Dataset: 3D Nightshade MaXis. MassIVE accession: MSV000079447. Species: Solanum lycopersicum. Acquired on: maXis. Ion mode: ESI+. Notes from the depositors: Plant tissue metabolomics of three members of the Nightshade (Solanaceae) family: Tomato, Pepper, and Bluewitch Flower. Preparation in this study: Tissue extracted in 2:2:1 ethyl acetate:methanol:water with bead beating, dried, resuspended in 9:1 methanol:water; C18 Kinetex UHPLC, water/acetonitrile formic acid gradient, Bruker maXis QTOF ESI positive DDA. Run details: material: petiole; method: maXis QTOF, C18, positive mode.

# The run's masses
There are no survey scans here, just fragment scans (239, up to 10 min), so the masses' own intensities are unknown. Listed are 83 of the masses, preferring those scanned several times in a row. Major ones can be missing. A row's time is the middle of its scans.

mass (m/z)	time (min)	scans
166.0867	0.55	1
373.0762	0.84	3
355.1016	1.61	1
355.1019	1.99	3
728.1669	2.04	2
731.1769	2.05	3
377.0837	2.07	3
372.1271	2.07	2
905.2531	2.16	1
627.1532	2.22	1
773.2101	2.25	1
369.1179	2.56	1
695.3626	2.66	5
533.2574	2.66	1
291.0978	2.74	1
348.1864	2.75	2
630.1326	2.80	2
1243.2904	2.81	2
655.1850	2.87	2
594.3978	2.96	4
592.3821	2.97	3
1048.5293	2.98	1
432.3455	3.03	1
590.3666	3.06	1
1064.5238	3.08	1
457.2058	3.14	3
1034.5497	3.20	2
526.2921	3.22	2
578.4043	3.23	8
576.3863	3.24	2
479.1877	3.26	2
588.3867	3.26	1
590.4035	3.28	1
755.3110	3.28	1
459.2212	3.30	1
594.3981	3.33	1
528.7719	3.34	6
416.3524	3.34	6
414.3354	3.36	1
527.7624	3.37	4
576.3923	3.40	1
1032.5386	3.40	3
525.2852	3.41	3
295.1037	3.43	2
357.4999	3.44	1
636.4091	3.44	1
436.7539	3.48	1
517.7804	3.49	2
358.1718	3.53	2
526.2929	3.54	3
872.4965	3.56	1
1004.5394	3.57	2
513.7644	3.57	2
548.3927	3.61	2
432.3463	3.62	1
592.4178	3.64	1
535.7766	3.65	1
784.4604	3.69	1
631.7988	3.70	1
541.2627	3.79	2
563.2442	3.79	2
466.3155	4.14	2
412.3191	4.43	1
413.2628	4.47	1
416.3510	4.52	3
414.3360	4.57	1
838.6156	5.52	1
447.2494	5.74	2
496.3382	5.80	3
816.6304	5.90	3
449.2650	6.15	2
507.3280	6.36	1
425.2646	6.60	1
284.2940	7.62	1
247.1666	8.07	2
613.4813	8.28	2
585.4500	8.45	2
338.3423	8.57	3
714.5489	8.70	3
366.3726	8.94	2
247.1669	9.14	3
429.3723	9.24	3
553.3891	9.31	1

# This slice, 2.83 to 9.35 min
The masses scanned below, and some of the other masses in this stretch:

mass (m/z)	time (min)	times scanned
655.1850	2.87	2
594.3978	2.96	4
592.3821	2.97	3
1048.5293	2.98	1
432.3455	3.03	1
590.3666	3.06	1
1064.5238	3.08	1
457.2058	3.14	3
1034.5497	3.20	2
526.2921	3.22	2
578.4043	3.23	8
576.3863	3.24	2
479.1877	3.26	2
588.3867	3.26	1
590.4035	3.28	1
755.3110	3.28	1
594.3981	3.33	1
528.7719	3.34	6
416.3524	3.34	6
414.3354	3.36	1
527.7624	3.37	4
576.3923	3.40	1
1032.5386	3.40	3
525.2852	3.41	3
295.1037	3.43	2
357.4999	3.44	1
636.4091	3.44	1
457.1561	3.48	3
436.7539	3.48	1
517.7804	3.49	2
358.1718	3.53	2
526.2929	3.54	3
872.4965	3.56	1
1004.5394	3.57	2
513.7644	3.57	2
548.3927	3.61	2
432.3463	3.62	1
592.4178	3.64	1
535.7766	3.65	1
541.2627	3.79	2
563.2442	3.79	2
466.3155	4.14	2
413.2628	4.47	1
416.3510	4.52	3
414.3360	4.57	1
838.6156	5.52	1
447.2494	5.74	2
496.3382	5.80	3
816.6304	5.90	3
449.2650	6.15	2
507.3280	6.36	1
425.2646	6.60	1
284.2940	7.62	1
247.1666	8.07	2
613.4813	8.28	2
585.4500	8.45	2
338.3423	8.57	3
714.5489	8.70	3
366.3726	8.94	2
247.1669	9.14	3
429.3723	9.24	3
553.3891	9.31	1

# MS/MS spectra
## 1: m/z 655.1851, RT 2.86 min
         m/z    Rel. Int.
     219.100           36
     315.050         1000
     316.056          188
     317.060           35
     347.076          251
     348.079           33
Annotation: Composition C29H35O17+; not identified further. (p = 1.00). Likely class: Flavonoids.
Peak assignments:
  m/z 315.050 C16H11O7+
  m/z 347.076 C17H15O8+

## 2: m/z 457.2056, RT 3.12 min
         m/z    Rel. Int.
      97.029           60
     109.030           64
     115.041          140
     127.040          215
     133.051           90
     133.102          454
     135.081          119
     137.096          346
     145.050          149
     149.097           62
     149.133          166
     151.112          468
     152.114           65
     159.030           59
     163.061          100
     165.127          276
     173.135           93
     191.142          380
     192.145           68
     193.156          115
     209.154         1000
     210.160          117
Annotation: Composition C22H33O10+; not identified further. (p = 1.00). Likely class: Fatty Acyls.
Peak assignments:
  m/z 97.029 C5H5O2+
  m/z 109.030 C6H5O2+
  m/z 127.040 C6H7O3+
  m/z 133.051 C5H9O4+
  m/z 133.102 C10H13+
  m/z 135.081 C9H11O+
  m/z 137.096 C9H13O+
  m/z 145.050 C6H9O4+
  m/z 149.097 C10H13O+
  m/z 149.133 C11H17+
  m/z 151.112 C10H15O+
  m/z 159.030 C6H7O5+
  m/z 163.061 C6H11O5+
  m/z 165.127 C11H17O+
  m/z 191.142 C13H19O+
  m/z 209.154 C13H21O2+

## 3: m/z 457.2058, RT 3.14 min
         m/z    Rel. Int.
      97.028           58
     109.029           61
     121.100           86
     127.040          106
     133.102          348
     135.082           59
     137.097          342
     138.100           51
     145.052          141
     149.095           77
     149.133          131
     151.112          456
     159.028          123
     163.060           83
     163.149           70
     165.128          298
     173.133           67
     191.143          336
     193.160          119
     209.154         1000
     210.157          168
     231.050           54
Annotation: Composition C22H33O10+; not identified further. (p = 0.99). Likely class: Fatty Acyls.
Peak assignments:
  m/z 97.028 C5H5O2+
  m/z 109.029 C6H5O2+
  m/z 127.040 C6H7O3+
  m/z 133.102 C10H13+
  m/z 135.082 C9H11O+
  m/z 137.097 C9H13O+
  m/z 149.133 C11H17+
  m/z 151.112 C10H15O+
  m/z 159.028 C6H7O5+
  m/z 163.060 C6H11O5+
  m/z 163.149 C12H19+
  m/z 165.128 C11H17O+
  m/z 173.133 C13H17+
  m/z 191.143 C13H19O+
  m/z 193.160 C13H21O+
  m/z 209.154 C13H21O2+
  m/z 231.050 C9H11O7+

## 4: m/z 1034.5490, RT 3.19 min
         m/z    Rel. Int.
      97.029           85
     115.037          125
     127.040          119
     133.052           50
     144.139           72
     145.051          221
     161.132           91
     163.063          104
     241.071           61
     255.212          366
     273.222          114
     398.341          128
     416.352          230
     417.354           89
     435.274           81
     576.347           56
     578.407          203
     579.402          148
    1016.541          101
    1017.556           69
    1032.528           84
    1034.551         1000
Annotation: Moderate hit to Tomatine, O(C1OC(CO)C(O)C(O)C1O)C1C(OC2C(CO)OC(OC3CCC4(C)C(CCC5C4CCC4(C)C5CC5OC6(CCC(C)CN6)C(C)C54)C3)C(O)C2O)OC(CO)C(O)C1OC1OCC(O)C(O)C1O; C50H83NO21 as [M+H]+. The formula is firmer than the structure. Compound class: Steroids and steroid derivatives.
Peak assignments:
  m/z 97.029 C5H5O2+
  m/z 127.040 C6H7O3+
  m/z 144.139 C8H18NO+
  m/z 145.051 C6H9O4+
  m/z 161.132 C12H17+
  m/z 241.071 C11H13O6+
  m/z 255.212 C19H27+
  m/z 273.222 C19H29O+
  m/z 416.352 C27H46NO2+
  m/z 435.274 C25H39O6+
  m/z 578.407 C33H56NO7+
  m/z 1034.551 precursor

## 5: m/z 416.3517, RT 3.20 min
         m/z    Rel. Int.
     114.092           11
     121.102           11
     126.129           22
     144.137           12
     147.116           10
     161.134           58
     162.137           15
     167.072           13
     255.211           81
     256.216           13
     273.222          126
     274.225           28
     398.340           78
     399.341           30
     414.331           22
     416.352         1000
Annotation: [M+H]+ of C27H45NO2. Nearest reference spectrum Tomatidine, CC1CCC2(NC1)OC1CC3C4CCC5CC(O)CCC5(C)C4CCC3(C)C1C2C; the fit is partial, so an isomer is as likely. (Lipids and lipid-like molecules / Steroids and steroid derivatives).
Peak assignments:
  m/z 161.134 C12H17+
  m/z 255.211 C19H27+
  m/z 273.222 C19H29O+
  m/z 398.340 C27H44NO+ (H2O lost)
  m/z 416.352 precursor

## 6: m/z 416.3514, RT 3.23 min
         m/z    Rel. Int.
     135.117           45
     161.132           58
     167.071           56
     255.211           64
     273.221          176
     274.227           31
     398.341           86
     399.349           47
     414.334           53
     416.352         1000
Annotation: C27H45NO2, [M+H]+: Tomatidine or an isomer (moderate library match). CC1CCC2(NC1)OC1CC3C4CCC5CC(O)CCC5(C)C4CCC3(C)C1C2C. (Lipids and lipid-like molecules > Steroids and steroid derivatives).
Peak assignments:
  m/z 161.132 C12H17+
  m/z 255.211 C19H27+
  m/z 273.221 C19H29O+
  m/z 398.341 C27H44NO+ (H2O lost)
  m/z 416.352 precursor

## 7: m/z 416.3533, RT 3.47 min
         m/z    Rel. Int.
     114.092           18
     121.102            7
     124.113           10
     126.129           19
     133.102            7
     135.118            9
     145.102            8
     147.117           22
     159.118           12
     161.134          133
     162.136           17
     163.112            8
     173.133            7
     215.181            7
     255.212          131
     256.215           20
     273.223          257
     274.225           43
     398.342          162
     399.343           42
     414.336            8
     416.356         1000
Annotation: C27H45NO2, seen as [M+H]+. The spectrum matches Tomatidine, CC1CCC2(NC1)OC1CC3C4CCC5CC(O)CCC5(C)C4CCC3(C)C1C2C (MSI level 2). Class: Lipids and lipid-like molecules > Steroids and steroid derivatives.
Peak assignments:
  m/z 114.092 C6H12NO+
  m/z 124.113 C8H14N+
  m/z 126.129 C8H16N+
  m/z 135.118 C10H15+
  m/z 145.102 C11H13+
  m/z 147.117 C11H15+
  m/z 159.118 C12H15+
  m/z 161.134 C12H17+
  m/z 255.212 C19H27+
  m/z 273.223 C19H29O+
  m/z 398.342 C27H44NO+ (H2O lost)
  m/z 416.356 precursor

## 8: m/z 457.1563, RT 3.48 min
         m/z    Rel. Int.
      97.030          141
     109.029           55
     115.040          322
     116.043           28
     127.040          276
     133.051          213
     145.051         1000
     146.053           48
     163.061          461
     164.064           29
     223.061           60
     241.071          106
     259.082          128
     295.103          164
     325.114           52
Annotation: Composition C17H29O14+; not identified further. (p = 0.97). Likely class: Organooxygen compounds.
Peak assignments:
  m/z 97.030 C5H5O2+
  m/z 109.029 C6H5O2+
  m/z 115.040 C5H7O3+
  m/z 127.040 C6H7O3+
  m/z 133.051 C5H9O4+
  m/z 145.051 C6H9O4+
  m/z 163.061 C6H11O5+
  m/z 223.061 C11H11O5+
  m/z 241.071 C11H13O6+
  m/z 259.082 C11H15O7+
  m/z 295.103 C11H19O9+
  m/z 325.114 C12H21O10+

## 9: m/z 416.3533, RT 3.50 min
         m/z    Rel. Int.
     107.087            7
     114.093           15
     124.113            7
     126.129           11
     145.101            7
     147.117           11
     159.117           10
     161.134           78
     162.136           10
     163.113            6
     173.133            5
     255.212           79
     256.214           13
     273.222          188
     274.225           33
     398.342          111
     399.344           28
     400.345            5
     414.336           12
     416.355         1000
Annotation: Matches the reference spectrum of Tomatidine. Formula C27H45NO2, ion [M+H]+, structure CC1CCC2(NC1)OC1CC3C4CCC5CC(O)CCC5(C)C4CCC3(C)C1C2C. (Lipids and lipid-like molecules / Steroids and steroid derivatives).
Peak assignments:
  m/z 107.087 C8H11+
  m/z 114.093 C6H12NO+
  m/z 124.113 C8H14N+
  m/z 126.129 C8H16N+
  m/z 145.101 C11H13+
  m/z 147.117 C11H15+
  m/z 159.117 C12H15+
  m/z 161.134 C12H17+
  m/z 255.212 C19H27+
  m/z 273.222 C19H29O+
  m/z 398.342 C27H44NO+ (H2O lost)
  m/z 416.355 precursor

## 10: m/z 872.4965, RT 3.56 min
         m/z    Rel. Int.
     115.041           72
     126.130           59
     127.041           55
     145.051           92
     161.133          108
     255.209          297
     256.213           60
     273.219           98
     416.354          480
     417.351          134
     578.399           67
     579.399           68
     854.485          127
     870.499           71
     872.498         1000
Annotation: Ion C44H74NO16+, likely [M+H]+ of C44H73NO16; structure open. (p = 0.93). Likely class: Steroids and steroid derivatives.
Peak assignments:
  m/z 115.041 C5H7O3+
  m/z 145.051 C6H9O4+
  m/z 161.133 C12H17+
  m/z 416.354 C27H46NO2+
  m/z 417.351 C31H45+
  m/z 872.498 precursor
Candidates for C44H73NO16 [M+H]+, with the chance of each:
  CC1CCC2(NC1)OC1CC3C4CCC5CC(OC6OC(CO)C(OC7OC(CO)C(O)C(O)C7OC7OCC(O)C(O)C7O)C(O)C6O)CCC5(C)C4CCC3(C)C1C2C 0.08
  CC1CCC2(NC1)OC1CC3C4CCC5CC(OC6OC(CO)C(O)C(OC7OCC(O)C(O)C7O)C6OC6OC(CO)C(O)C(O)C6O)CCC5(C)C4CCC3(C)C1C2C (in silico) 0.05
  something else 0.87

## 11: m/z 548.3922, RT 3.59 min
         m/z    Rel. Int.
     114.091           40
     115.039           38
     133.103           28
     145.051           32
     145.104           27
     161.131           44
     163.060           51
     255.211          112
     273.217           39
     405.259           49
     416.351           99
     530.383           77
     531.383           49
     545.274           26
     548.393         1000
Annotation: Ion C32H54NO6+, likely [M+H]+ of C32H53NO6; structure open. (p = 0.84). Likely class: Steroids and steroid derivatives.
Peak assignments:
  m/z 114.091 C6H12NO+
  m/z 115.039 C5H7O3+
  m/z 133.103 C10H13+
  m/z 145.051 C6H9O4+
  m/z 163.060 C6H11O5+
  m/z 255.211 C19H27+
  m/z 530.383 C32H52NO5+ (H2O lost)
  m/z 548.393 precursor
Candidates for C32H53NO6 [M+H]+, with the chance of each:
  CC1CCC2(NC1)OC1CC3C4CCC5CC(OC6OCC(O)C(O)C6O)CCC5(C)C4CCC3(C)C1C2C (in silico) 0.17
  something else 0.83

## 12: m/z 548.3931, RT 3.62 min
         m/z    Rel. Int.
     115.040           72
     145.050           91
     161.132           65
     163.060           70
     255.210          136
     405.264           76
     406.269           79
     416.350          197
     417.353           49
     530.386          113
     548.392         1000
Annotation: Best ion formula, uncertain: C32H54NO6+. (p = 0.81). Likely class: Steroids and steroid derivatives.
Peak assignments:
  m/z 115.040 C5H7O3+
  m/z 145.050 C6H9O4+
  m/z 161.132 C12H17+
  m/z 163.060 C6H11O5+
  m/z 255.210 C19H27+
  m/z 405.264 C24H37O5+
  m/z 530.386 C32H52NO5+ (H2O lost)
  m/z 548.392 precursor

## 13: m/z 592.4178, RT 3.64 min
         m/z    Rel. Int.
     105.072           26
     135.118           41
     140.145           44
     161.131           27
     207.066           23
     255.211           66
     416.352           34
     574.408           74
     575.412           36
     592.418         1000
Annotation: Best ion formula, uncertain: C34H58NO7+. (p = 0.58). Likely class: Steroids and steroid derivatives.
Peak assignments:
  m/z 135.118 C10H15+
  m/z 140.145 C9H18N+
  m/z 207.066 C11H11O4+
  m/z 255.211 C19H27+
  m/z 416.352 C27H46NO2+
  m/z 574.408 C34H56NO6+ (H2O lost)
  m/z 592.418 precursor
Candidates for C34H57NO7 [M+H]+, with the chance of each:
  CC1CCC2(OC3CC4C5CCC6CC(OC7OC(CO)C(O)C(O)C7O)CCC6(C)C5CCC4(C)C3C2C)N(C)C1 (in silico) 0.12
  something else 0.88

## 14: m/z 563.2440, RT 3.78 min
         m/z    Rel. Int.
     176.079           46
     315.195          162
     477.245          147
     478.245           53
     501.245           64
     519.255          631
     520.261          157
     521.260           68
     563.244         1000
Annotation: Ion C27H40NaO11+, likely [M+Na]+ of C27H40O11; structure open. (p = 0.95).
Peak assignments:
  m/z 477.245 C24H38NaO8+ (C3H2O3 lost)
  m/z 501.245 C26H38NaO8+ (CH2O3 lost)
  m/z 519.255 C26H40NaO9+ (CO2 lost)
  m/z 563.244 precursor

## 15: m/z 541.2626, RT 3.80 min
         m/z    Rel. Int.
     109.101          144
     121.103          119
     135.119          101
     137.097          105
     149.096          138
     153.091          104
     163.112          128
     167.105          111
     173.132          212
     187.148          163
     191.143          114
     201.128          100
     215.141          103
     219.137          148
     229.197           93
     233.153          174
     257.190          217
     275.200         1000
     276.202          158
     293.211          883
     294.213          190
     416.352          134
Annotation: Comes out with scan 14, and together they fit one molecule, C27H40O11, as [M+Na]+ there and [M+H]+ here. The ion is then C27H41O11+.
Peak assignments:
  m/z 109.101 C8H13+
  m/z 137.097 C9H13O+
  m/z 149.096 C10H13O+
  m/z 153.091 C9H13O2+
  m/z 163.112 C11H15O+
  m/z 173.132 C13H17+
  m/z 187.148 C14H19+
  m/z 191.143 C13H19O+
  m/z 201.128 C14H17O+
  m/z 219.137 C14H19O2+
  m/z 229.197 C17H25+
  m/z 233.153 C15H21O2+
  m/z 257.190 C18H25O+
  m/z 275.200 C18H27O2+
  m/z 293.211 C18H29O3+

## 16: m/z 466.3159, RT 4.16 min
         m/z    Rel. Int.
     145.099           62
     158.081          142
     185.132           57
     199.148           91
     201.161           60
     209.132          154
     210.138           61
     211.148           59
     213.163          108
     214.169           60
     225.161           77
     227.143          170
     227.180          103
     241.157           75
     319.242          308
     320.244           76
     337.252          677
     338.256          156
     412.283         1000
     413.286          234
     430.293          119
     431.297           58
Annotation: [M+H]+ of C26H43NO6. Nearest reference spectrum glycocholic acid, CC(CCC(=O)NCC(=O)O)C1CCC2C3C(O)CC4CC(O)CCC4(C)C3CC(O)C12C; the fit is partial, so an isomer is as likely. The spectrum does not separate it from glycohyocholic acid (CC(CCC(=O)NCC(=O)O)C1CCC2C3C(O)C(O)C4CC(O)CCC4(C)C3CCC12C). Belongs to Lipids and lipid-like molecules > Steroids and steroid derivatives.
Peak assignments:
  m/z 158.081 C7H12NO3+
  m/z 185.132 C14H17+
  m/z 199.148 C15H19+
  m/z 209.132 C16H17+
  m/z 211.148 C16H19+
  m/z 227.143 C16H19O+
  m/z 227.180 C17H23+
  m/z 319.242 C24H31+
  m/z 337.252 C24H33O+
  m/z 430.293 C26H40NO4+ (2 H2O lost)

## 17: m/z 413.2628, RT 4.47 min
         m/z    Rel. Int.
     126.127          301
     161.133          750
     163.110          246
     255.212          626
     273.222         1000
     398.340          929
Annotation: By mass alone: 161.133 C12H17+, 126.127 C8H16N+. No formula scored well. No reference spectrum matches.

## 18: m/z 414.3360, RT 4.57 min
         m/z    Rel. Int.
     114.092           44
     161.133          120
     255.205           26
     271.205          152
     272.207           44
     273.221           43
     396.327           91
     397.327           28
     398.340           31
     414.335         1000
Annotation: [M+H]+ of C27H43NO2; best candidate, uncertain: Solasodine, CC1CCC2(NC1)OC1CC3C4CC=C5CC(O)CCC5(C)C4CCC3(C)C1C2C. (p = 0.58). Likely class: Steroids and steroid derivatives.
Peak assignments:
  m/z 114.092 C6H12NO+
  m/z 161.133 C12H17+
  m/z 271.205 C19H27O+
  m/z 273.221 C19H29O+
  m/z 396.327 C27H42NO+ (H2O lost)
  m/z 414.335 precursor
Candidates for C27H43NO2 [M+H]+, with the chance of each:
  Solasodine, CC1CCC2(NC1)OC1CC3C4CC=C5CC(O)CCC5(C)C4CCC3(C)C1C2C 0.58
  CC1CCC2(NC1)OC1CC3C4CCC5CCC=C(O)C5(C)C4CCC3(C)C1C2C 0.06
  something else 0.36

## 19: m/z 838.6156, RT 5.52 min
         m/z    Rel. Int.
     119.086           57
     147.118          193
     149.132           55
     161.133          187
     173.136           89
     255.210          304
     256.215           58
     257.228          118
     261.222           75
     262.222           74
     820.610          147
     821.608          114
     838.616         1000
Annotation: Best ion formula, uncertain: C51H84NO8+. (p = 0.53).
Peak assignments:
  m/z 119.086 C9H11+
  m/z 147.118 C11H15+
  m/z 149.132 C11H17+
  m/z 161.133 C12H17+
  m/z 255.210 C19H27+
  m/z 257.228 C19H29+
  m/z 261.222 C18H29O+
  m/z 820.610 C51H82NO7+ (H2O lost)
  m/z 838.616 precursor
Candidates for C51H83NO8 [M+H]+, with the chance of each:
  CCC=CCC=CCC=CCCCCCCCC(=O)OCC1OC(OC2CCC3(C)C(CCC4C3CCC3(C)C4CC4OC5(CCC(C)CN5)C(C)C43)C2)C(O)C(O)C1O (in silico) 0.12
  something else 0.88

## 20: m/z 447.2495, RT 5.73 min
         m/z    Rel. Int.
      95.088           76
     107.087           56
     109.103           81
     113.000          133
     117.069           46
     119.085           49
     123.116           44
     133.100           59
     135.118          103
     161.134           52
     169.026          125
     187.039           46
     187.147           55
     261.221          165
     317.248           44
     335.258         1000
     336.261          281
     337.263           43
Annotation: Ion C22H40O7P+, likely [M+H]+ of C22H39O7P; structure open. (p = 0.97). Likely class: Glycerophospholipids.
Peak assignments:
  m/z 107.087 C8H11+
  m/z 109.103 C8H13+
  m/z 113.000 CH6O4P+
  m/z 117.069 C9H9+
  m/z 119.085 C9H11+
  m/z 135.118 C10H15+
  m/z 161.134 C12H17+
  m/z 169.026 C4H10O5P+
  m/z 187.039 C11H7O3+
  m/z 261.221 C18H29O+
  m/z 317.248 C21H33O2+
  m/z 335.258 C21H35O3+
Candidates for C22H39O7P [M+H]+, with the chance of each:
  CCC=CCC=CCC=CCCCCCCCC(=O)OCC(O)COP(=O)(O)OC (in silico) 0.20
  CCC=CCC=CCC=CCCCCCCCC(=O)OC(CO)COP(=O)(O)OC (in silico) 0.03
  something else 0.77

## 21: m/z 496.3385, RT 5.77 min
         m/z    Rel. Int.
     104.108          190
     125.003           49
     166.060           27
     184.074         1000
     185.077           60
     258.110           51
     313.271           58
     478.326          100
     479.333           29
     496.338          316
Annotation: Fragments are those of a lysophosphatidylcholine. Mass fits LPC 16:0, C24H50NO7P, as [M+H]+.
Peak assignments:
  m/z 104.108 C5H14NO+
  m/z 184.074 C5H15NO4P+
  m/z 258.110 C8H21NO6P+
  m/z 496.338 precursor

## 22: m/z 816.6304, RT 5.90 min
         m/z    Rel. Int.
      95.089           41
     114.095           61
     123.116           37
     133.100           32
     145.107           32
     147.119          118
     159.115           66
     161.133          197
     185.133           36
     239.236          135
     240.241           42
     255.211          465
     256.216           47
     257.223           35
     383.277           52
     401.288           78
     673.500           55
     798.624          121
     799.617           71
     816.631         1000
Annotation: Precursor loses H2O to 798.624. By mass alone: 161.133 C12H17+. No formula scored well. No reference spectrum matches.

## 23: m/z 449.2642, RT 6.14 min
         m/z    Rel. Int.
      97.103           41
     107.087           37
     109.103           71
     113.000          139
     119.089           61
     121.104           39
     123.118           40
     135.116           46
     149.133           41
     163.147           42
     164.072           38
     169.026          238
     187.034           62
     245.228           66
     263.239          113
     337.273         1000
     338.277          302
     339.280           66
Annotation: Tentatively CCCCCC=CCC=CCCCCCCCC(=O)OCC(O)COP(=O)(O)OC or a related isomer (C22H41O7P, [M+H]+). (p = 0.59). Likely class: Glycerophospholipids.
Peak assignments:
  m/z 97.103 C7H13+
  m/z 109.103 C8H13+
  m/z 113.000 CH6O4P+
  m/z 123.118 C9H15+
  m/z 135.116 C10H15+
  m/z 149.133 C11H17+
  m/z 163.147 C12H19+
  m/z 169.026 C4H10O5P+
  m/z 245.228 C18H29+
  m/z 263.239 C18H31O+
  m/z 337.273 C21H37O3+

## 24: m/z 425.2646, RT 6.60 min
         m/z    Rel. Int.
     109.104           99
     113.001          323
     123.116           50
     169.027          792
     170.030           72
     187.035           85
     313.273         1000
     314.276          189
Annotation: Tentatively CCCCCCCCCCCCCCCC(=O)OCC(O)COP(=O)(O)OC or a related isomer (C20H41O7P, [M+H]+). (p = 0.62). Likely class: Glycerophospholipids.
Peak assignments:
  m/z 113.001 CH6O4P+
  m/z 123.116 C9H15+
  m/z 169.027 C4H10O5P+
  m/z 313.273 C19H37O3+

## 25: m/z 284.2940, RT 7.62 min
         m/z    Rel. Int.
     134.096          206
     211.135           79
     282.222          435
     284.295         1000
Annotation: Best ion formula, uncertain: C18H38NO+.

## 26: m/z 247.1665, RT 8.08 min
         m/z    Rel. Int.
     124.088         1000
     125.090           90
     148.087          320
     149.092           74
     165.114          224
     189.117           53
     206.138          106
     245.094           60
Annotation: Best ion formula, uncertain: C12H19N6+. (p = 0.74).
Peak assignments:
  m/z 124.088 C6H10N3+
  m/z 148.087 C8H10N3+ (C4H9N3 lost)
  m/z 165.114 C8H13N4+ (C4H6N2 lost)

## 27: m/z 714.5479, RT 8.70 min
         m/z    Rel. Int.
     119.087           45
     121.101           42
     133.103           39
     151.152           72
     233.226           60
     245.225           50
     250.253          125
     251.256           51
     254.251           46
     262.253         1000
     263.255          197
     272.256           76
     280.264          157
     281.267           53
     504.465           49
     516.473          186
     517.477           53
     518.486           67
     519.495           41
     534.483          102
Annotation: A weak lead: HexCer 34:2;O3, C40H75NO9, [M+H]+. (p = 0.52).
Peak assignments:
  m/z 119.087 C9H11+
  m/z 121.101 C9H13+
  m/z 233.226 C17H29+
  m/z 250.253 C17H32N+
  m/z 262.253 C18H32N+
  m/z 280.264 C18H34NO+
  m/z 504.465 C29H62NO5+
  m/z 519.495 C38H63+

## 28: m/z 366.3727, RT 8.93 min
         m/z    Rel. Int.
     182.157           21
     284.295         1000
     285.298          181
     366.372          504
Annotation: [M+H]+ of C24H47NO; probably N-cyclohexyloctadecanamide, CCCCCCCCCCCCCCCCCC(=O)NC1CCCCC1 or a near isomer. (p = 0.77). Likely class: Fatty Acyls.
Peak assignments:
  m/z 284.295 C18H38NO+ (C6H10 lost)
  m/z 366.372 precursor

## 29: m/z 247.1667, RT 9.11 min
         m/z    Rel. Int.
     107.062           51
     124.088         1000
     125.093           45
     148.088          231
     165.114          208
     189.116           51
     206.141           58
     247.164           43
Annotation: Best ion formula, uncertain: C12H19N6+. (p = 0.74).
Peak assignments:
  m/z 107.062 C6H7N2+
  m/z 124.088 C6H10N3+
  m/z 148.088 C8H10N3+ (C4H9N3 lost)
  m/z 165.114 C8H13N4+ (C4H6N2 lost)
  m/z 206.141 C10H16N5+ (C2H3N lost)

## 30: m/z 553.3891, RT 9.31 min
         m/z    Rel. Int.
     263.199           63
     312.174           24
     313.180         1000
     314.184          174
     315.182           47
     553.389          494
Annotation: Ion C30H58NaO5S+, likely [M+Na]+ of C30H58O5S; structure open. (p = 0.71).
Peak assignments:
  m/z 263.199 C15H28NaO2+
  m/z 313.180 C15H30NaO3S+
  m/z 553.389 precursor
Candidates for C30H58O5S [M+Na]+, with the chance of each:
  Didodecyl 3,3'-sulphinylbispropionate, CCCCCCCCCCCCOC(=O)CC[S+]([O-])CCC(=O)OCCCCCCCCCCCC 0.37
  something else 0.63

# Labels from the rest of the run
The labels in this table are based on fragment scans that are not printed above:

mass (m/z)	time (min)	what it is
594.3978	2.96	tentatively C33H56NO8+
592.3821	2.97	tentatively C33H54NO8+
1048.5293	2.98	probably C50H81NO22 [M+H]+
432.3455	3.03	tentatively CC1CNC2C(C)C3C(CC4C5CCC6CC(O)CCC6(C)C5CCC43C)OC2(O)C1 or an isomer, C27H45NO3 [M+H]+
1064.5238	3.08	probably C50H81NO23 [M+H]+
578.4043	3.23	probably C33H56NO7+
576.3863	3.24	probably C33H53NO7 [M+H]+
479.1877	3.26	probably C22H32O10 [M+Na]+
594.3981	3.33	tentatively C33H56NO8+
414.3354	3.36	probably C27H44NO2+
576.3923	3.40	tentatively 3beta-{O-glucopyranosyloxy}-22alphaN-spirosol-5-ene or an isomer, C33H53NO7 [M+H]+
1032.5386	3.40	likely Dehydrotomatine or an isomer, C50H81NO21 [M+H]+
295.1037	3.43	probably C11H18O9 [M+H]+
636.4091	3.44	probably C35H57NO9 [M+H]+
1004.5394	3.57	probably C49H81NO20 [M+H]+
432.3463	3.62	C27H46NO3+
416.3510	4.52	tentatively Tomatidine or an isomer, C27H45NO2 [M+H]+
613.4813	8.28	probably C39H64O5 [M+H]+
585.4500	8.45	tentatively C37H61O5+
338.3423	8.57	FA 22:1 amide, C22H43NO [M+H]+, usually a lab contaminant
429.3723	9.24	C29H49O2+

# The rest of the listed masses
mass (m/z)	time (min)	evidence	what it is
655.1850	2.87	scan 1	C29H35O17+
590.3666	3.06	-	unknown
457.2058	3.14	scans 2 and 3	C22H33O10+
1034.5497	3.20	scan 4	tentatively Tomatine or an isomer, C50H83NO21 [M+H]+
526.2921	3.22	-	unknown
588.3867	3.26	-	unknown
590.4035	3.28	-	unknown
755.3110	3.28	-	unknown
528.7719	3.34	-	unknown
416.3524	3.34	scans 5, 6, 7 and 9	putatively Tomatidine, C27H45NO2 [M+H]+
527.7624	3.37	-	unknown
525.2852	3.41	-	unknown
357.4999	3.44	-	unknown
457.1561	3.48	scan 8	C17H29O14+
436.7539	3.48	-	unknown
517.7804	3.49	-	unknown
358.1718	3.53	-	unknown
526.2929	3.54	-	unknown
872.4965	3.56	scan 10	probably C44H73NO16 [M+H]+
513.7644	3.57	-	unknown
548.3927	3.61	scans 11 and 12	probably C32H53NO6 [M+H]+
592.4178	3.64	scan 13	tentatively C34H58NO7+
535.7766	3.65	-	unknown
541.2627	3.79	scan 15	probably C27H40O11 [M+H]+
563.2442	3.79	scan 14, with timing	probably [M+Na]+ of the molecule that gives 541.2627 (C27H40O11)
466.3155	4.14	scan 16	tentatively glycocholic acid or an isomer, C26H43NO6 [M+H]+
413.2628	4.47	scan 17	unknown
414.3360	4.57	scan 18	tentatively Solasodine, C27H43NO2 [M+H]+
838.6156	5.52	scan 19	tentatively C51H84NO8+
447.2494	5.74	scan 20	probably C22H39O7P [M+H]+
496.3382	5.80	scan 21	LPC 16:0, C24H50NO7P [M+H]+
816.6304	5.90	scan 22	unknown
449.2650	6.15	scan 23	tentatively CCCCCC=CCC=CCCCCCCCC(=O)OCC(O)COP(=O)(O)OC or an isomer, C22H41O7P [M+H]+
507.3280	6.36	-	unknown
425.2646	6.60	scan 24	tentatively CCCCCCCCCCCCCCCC(=O)OCC(O)COP(=O)(O)OC or an isomer, C20H41O7P [M+H]+
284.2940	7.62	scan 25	tentatively C18H38NO+
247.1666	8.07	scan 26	tentatively C12H19N6+
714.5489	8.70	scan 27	tentatively HexCer 34:2;O3, C40H75NO9 [M+H]+
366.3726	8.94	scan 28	likely N-cyclohexyloctadecanamide or an isomer, C24H47NO [M+H]+, usually a lab contaminant
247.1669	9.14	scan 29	tentatively C12H19N6+
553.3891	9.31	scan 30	probably C30H58O5S [M+Na]+

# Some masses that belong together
- At 3.79 min, 2 masses probably come from one molecule, C27H40O11: 541.2627 [M+H]+ and 563.2442 [M+Na]+.